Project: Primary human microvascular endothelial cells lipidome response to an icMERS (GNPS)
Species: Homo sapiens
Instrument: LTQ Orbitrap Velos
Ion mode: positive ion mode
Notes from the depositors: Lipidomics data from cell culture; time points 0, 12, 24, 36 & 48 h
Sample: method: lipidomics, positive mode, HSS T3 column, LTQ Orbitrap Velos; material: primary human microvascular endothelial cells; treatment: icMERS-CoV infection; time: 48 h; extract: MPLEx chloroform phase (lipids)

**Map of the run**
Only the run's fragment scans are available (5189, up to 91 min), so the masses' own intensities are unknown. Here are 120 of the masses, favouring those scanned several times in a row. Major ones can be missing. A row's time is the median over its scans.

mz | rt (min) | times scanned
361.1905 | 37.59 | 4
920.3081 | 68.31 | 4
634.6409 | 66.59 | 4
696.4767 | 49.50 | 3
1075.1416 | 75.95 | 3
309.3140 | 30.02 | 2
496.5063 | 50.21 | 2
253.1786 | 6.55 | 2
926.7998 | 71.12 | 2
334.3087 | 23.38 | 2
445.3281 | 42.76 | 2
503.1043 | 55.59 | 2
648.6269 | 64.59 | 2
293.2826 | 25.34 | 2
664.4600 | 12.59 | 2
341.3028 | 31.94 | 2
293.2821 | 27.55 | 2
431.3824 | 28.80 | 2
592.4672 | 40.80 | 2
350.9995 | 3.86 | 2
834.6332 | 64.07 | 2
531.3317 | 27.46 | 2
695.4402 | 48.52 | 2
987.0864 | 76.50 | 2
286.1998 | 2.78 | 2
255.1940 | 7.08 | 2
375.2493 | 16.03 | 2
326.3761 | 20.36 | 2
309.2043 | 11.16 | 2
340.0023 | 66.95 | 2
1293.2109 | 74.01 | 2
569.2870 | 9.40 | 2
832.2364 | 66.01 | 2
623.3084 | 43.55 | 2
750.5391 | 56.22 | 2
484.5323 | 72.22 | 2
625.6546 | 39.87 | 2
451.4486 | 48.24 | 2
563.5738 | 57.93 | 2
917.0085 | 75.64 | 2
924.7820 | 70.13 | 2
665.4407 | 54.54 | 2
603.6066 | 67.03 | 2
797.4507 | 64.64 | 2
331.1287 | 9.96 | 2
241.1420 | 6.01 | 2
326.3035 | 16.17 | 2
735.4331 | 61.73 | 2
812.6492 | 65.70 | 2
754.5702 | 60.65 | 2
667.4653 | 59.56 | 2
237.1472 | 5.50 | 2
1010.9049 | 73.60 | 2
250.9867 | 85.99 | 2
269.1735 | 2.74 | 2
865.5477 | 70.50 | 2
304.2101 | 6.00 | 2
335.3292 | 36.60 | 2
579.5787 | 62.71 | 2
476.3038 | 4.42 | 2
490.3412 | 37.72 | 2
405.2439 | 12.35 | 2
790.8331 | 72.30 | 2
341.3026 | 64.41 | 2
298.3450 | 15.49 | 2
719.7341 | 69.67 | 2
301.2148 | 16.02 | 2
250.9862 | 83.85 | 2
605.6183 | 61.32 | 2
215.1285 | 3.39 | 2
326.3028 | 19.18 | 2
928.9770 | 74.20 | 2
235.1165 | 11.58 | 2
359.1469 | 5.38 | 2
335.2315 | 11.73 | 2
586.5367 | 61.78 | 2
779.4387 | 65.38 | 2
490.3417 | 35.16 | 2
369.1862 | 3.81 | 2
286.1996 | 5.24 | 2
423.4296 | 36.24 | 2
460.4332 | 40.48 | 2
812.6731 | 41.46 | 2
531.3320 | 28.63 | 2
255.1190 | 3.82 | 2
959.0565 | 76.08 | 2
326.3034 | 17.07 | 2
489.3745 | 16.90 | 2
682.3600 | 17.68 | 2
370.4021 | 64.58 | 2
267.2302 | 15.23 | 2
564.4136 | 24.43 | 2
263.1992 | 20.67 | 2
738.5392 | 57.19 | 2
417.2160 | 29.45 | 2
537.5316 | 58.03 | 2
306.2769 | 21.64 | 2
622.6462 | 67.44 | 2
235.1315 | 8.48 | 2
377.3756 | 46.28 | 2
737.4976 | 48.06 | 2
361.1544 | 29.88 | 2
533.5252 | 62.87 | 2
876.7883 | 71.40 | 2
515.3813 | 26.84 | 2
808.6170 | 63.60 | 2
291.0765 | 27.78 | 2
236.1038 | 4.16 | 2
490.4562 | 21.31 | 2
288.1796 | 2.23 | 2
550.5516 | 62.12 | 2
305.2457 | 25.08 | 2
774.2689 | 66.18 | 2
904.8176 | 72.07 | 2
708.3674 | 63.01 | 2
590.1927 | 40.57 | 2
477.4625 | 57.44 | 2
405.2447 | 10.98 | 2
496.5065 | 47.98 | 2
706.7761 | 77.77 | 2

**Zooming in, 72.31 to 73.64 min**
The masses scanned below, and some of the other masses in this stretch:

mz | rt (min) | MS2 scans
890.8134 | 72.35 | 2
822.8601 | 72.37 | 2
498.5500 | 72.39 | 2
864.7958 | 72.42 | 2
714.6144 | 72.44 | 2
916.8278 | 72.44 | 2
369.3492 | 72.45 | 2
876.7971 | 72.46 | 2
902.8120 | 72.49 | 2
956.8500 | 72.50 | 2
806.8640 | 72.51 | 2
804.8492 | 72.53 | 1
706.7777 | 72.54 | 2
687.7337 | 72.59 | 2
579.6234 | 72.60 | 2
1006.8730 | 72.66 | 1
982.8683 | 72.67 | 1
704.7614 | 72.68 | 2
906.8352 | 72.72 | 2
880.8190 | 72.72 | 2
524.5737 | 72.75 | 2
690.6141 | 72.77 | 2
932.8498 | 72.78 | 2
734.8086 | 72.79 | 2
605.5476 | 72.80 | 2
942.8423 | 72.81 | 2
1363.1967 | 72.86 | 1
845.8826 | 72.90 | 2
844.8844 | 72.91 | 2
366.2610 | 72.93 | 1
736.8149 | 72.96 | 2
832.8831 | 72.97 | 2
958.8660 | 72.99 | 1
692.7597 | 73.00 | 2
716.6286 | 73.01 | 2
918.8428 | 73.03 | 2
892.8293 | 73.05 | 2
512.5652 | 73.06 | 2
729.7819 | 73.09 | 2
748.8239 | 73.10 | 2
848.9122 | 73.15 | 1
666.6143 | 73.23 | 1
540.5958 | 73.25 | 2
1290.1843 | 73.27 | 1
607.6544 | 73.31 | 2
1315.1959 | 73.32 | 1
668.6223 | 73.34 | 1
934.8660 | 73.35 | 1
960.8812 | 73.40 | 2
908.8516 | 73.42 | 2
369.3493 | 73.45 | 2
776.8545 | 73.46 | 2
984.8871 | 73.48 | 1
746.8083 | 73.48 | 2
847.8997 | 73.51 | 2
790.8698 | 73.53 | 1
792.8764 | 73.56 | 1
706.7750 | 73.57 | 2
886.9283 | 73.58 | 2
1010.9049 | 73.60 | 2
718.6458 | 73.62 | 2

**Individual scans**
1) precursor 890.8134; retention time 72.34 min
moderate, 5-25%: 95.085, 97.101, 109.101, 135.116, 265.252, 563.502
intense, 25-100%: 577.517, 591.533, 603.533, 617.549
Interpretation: Level 3: TG 53:2 | C56H104O6 | [M+NH4]+.

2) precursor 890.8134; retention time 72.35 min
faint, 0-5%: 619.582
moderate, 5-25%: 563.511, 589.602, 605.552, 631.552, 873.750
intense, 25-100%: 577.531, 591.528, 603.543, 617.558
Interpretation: The ion is C56H108NO6+. Some main peaks are unassigned, so the spectrum may be mixed.

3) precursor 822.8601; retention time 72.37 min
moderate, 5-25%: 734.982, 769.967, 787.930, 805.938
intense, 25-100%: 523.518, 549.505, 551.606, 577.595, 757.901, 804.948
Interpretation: Tentative composition C54H112NO3+. This ion alone may not settle the call. Some main peaks are unassigned, so the spectrum may be mixed.

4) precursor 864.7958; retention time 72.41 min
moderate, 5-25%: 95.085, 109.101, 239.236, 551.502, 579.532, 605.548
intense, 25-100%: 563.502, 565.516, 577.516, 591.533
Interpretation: Lipid: TG 51:1 (C54H102O6, [M+NH4]+). Only the total of carbons and double bonds is known.

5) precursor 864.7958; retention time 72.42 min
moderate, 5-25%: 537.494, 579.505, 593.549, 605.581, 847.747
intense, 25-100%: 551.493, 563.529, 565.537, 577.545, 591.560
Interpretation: The ion is C54H106NO6+. This scan alone may not settle the call.

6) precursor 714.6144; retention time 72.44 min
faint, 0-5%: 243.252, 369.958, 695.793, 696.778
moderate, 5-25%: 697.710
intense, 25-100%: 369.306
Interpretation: Tentative composition C49H80NO2+. This scan alone may not settle the call. Some main peaks are unassigned, so the spectrum may be mixed.

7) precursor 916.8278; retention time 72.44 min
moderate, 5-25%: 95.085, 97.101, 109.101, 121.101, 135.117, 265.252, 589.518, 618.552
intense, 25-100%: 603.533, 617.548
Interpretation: Lipid: TG 55:3 (C58H106O6, [M+NH4]+).

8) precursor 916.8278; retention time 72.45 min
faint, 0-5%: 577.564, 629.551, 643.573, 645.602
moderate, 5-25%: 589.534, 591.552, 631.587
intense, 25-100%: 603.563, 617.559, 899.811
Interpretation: The ion is C58H110NO6+. (p = 0.98) Class: Glycerolipids. This scan alone may not settle the call.

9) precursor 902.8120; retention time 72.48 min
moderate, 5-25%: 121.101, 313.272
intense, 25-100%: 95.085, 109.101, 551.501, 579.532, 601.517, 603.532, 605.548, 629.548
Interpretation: Lipid: TG 54:3 (C57H104O6, [M+NH4]+).

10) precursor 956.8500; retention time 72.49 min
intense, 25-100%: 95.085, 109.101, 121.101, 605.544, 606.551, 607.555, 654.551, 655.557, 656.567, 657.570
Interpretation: The ion is C61H112NO6+. The selected precursor is its M+2 isotope peak.

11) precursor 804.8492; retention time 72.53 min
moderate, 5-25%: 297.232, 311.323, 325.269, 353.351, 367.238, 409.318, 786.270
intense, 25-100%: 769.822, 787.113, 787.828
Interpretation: Tentative composition C54H110NO2+. This scan alone may not settle the call.

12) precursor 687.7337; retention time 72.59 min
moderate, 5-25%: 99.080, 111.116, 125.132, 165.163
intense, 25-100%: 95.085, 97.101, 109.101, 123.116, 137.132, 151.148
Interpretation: By mass alone: 137.132 C10H17+, 123.116 C9H15+, 109.101 C8H13+, 97.101 C7H13+, 95.085 C7H11+. Ranked ion formulas (unconfirmed): C48H95O+, score 0.70. Top candidate: [M+H]+ of C48H94O.

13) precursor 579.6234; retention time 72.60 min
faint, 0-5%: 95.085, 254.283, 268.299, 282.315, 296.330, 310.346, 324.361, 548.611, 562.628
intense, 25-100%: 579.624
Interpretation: Tentative composition C39H80NO+. The selected precursor is its M+1 isotope peak. (p = 0.76)

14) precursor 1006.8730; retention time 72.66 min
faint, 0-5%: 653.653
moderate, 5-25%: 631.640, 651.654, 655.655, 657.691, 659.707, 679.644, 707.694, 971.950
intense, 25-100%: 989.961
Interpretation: Tentative composition C65H116NO6+. This scan alone may not settle the call. Some main peaks are unassigned, so the spectrum may be mixed.

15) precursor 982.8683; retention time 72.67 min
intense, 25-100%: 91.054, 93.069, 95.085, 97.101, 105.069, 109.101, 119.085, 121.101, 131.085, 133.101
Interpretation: Tentative composition C63H114NO6+.

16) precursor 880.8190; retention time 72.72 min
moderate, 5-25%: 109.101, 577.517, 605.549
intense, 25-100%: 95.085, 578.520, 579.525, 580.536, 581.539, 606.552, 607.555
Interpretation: By mass alone: 109.101 C8H13+, 95.085 C7H11+.

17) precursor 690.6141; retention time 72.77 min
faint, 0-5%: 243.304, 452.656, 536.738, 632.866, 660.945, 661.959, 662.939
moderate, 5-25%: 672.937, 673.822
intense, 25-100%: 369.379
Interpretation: Tentative composition C47H80NO2+. This scan alone may not settle the call. Some main peaks are unassigned, so the spectrum may be mixed.

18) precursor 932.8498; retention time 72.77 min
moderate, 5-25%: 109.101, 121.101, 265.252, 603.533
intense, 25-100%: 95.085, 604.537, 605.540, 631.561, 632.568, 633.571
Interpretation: Tentative composition C59H112NO6+. The selected precursor is its M+2 isotope peak.

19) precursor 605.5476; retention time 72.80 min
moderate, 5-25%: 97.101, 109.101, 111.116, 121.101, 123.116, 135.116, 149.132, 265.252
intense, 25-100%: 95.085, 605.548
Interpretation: The ion is C39H73O4+. (p = 1.00) Class: Glycerolipids.

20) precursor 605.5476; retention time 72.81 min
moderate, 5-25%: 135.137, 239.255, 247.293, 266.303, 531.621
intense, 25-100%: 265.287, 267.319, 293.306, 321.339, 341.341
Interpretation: Tentative composition C39H73O4+.

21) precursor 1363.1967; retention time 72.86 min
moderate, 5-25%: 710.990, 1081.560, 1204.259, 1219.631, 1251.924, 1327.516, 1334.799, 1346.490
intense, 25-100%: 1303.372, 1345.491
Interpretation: Tentative composition C94H156NO4+. This ion alone may not settle the call.

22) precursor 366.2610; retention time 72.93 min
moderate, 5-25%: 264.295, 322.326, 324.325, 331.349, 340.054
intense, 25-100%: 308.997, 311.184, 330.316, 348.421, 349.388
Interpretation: Tentative composition C21H36NO4+. This scan alone may not settle the call. Some main peaks are unassigned, so the spectrum may be mixed.

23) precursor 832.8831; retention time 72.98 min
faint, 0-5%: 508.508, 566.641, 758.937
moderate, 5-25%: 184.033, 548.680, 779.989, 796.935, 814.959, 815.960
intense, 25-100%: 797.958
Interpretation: Tentative composition C56H114NO2+. This scan alone may not settle the call. Some main peaks are unassigned, so the spectrum may be mixed.

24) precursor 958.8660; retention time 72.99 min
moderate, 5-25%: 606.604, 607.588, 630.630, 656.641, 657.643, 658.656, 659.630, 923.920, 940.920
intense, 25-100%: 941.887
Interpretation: Tentative composition C61H114NO6+. The selected precursor is its M+2 isotope peak.

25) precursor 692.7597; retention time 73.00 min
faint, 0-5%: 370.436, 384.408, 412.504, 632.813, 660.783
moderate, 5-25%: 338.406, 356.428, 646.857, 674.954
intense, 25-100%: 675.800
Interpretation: Reads as inorganic or metal-containing ion. This scan alone may not settle the call. (p = 0.78)

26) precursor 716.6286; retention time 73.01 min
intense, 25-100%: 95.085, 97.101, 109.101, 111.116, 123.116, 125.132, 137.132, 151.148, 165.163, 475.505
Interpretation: Tentative composition C49H82NO2+. This scan alone may not settle the call. (p = 0.73)

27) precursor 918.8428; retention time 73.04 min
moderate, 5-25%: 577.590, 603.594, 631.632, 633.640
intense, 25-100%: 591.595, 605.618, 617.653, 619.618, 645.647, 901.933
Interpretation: The ion is C58H112NO6+. This scan alone may not settle the call.

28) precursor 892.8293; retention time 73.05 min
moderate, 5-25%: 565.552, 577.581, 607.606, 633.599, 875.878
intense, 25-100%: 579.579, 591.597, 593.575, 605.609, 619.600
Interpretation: Tentative composition C56H110NO6+.

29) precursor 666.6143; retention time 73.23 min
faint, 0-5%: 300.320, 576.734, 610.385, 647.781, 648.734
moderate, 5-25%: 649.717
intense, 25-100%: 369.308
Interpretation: The ion is C45H80NO2+. This scan alone may not settle the call. Some main peaks are unassigned, so the spectrum may be mixed.

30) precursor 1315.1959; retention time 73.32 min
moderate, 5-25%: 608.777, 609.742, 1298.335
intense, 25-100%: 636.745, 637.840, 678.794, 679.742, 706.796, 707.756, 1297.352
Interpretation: Tentative composition C90H156NO4+. This ion alone may not settle the call. Some main peaks are unassigned, so the spectrum may be mixed.

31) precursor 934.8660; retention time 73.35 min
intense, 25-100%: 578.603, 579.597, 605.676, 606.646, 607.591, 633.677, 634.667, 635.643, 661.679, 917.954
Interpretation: Tentative composition C59H114NO6+. The selected precursor is its M+2 isotope peak.

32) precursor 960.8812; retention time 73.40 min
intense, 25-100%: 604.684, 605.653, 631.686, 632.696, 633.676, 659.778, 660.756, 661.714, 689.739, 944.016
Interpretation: Tentative composition C61H116NO6+. The selected precursor is its M+2 isotope peak.

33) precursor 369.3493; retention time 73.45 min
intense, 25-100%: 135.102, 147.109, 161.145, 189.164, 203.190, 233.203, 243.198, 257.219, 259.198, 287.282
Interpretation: The ion is C27H45+. This scan alone may not settle the call. Some main peaks are unassigned, so the spectrum may be mixed.

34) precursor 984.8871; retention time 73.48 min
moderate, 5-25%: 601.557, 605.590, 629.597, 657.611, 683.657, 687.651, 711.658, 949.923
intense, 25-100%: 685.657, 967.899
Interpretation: Tentative composition C63H118NO6+.

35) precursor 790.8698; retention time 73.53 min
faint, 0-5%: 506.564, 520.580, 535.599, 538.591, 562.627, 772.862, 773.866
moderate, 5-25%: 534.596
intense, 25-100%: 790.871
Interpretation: Neutral losses: H2O to 772.862. Tentatively N,N-dioctadecyloctadecan-1-amine oxide, CCCCCCCCCCCCCCCCCC[N+]([O-])(CCCCCCCCCCCCCCCCCC)CCCCCCCCCCCCCCCCCC or a related isomer (C54H111NO, [M+H]+). (p = 0.60)

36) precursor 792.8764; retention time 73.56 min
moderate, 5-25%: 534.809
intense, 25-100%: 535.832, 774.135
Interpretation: Tentative composition C54H112NO+. The selected precursor is its M+2 isotope peak.

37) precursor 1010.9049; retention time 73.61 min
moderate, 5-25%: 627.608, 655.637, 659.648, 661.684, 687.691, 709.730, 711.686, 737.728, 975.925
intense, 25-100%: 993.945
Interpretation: Tentative composition C65H120NO6+. Some main peaks are unassigned, so the spectrum may be mixed.

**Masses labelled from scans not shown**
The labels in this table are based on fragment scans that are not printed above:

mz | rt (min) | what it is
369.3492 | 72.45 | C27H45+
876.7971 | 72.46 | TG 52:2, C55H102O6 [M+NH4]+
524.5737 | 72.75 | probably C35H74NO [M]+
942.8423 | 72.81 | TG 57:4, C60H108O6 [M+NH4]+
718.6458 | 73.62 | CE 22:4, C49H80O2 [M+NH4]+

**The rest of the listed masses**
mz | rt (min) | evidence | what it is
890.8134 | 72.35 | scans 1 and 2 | TG 53:2, C56H104O6 [M+NH4]+
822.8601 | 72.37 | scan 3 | tentatively C54H112NO3+ (the spectrum may be mixed)
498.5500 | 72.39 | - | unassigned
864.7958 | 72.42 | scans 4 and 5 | TG 51:1, C54H102O6 [M+NH4]+
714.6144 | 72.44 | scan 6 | tentatively C49H80NO2+ (the spectrum may be mixed)
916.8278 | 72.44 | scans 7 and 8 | TG 55:3, C58H106O6 [M+NH4]+
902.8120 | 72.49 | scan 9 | TG 54:3, C57H104O6 [M+NH4]+
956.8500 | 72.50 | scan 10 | perhaps an isotope peak of C61H112NO6+
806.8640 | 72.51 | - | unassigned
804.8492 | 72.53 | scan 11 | tentatively C54H110NO2+
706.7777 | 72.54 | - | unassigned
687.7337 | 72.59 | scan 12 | unassigned
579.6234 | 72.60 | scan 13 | perhaps an isotope peak of C39H80NO+
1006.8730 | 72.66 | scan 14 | tentatively C65H116NO6+ (the spectrum may be mixed)
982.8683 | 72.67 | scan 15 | perhaps an isotope peak of C63H114NO6+
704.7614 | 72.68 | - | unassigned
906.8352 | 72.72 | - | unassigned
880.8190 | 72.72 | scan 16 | unassigned
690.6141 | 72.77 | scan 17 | tentatively C47H80NO2+ (the spectrum may be mixed)
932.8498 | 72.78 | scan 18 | perhaps an isotope peak of C59H112NO6+
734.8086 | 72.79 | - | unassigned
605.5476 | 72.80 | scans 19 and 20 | C39H73O4+
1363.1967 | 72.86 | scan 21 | tentatively C94H156NO4+
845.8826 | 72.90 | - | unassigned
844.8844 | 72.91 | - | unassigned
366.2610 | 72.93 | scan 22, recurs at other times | tentatively C21H36NO4+ (the spectrum may be mixed) (perhaps background, or a peak's tail)
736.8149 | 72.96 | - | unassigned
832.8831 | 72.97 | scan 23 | tentatively C56H114NO2+ (the spectrum may be mixed)
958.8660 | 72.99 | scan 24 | perhaps an isotope peak of C61H114NO6+
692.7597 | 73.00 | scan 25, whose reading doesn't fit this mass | unassigned
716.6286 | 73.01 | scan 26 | tentatively C49H82NO2+
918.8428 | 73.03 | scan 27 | probably C58H112NO6+
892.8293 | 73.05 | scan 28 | tentatively C56H110NO6+
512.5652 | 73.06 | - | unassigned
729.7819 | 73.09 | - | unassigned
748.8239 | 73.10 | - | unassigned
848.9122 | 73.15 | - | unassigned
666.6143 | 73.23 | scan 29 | probably C45H80NO2+ (the spectrum may be mixed)
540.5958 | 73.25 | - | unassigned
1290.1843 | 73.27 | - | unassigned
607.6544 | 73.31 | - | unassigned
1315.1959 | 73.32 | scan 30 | tentatively C90H156NO4+ (the spectrum may be mixed)
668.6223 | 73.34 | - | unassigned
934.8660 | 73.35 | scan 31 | perhaps an isotope peak of C59H114NO6+
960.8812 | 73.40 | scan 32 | perhaps an isotope peak of C61H116NO6+
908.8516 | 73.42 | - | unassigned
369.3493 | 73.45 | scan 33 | probably C27H45+ (the spectrum may be mixed)
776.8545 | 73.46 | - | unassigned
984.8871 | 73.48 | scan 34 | tentatively C63H118NO6+
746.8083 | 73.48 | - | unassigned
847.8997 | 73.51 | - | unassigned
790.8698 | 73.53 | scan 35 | tentatively N,N-dioctadecyloctadecan-1-amine oxide or an isomer, C54H111NO [M+H]+, usually a lab contaminant
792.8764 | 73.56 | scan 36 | perhaps an isotope peak of C54H112NO+
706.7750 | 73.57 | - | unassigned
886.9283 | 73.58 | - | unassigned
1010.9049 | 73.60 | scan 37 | tentatively C65H120NO6+ (the spectrum may be mixed)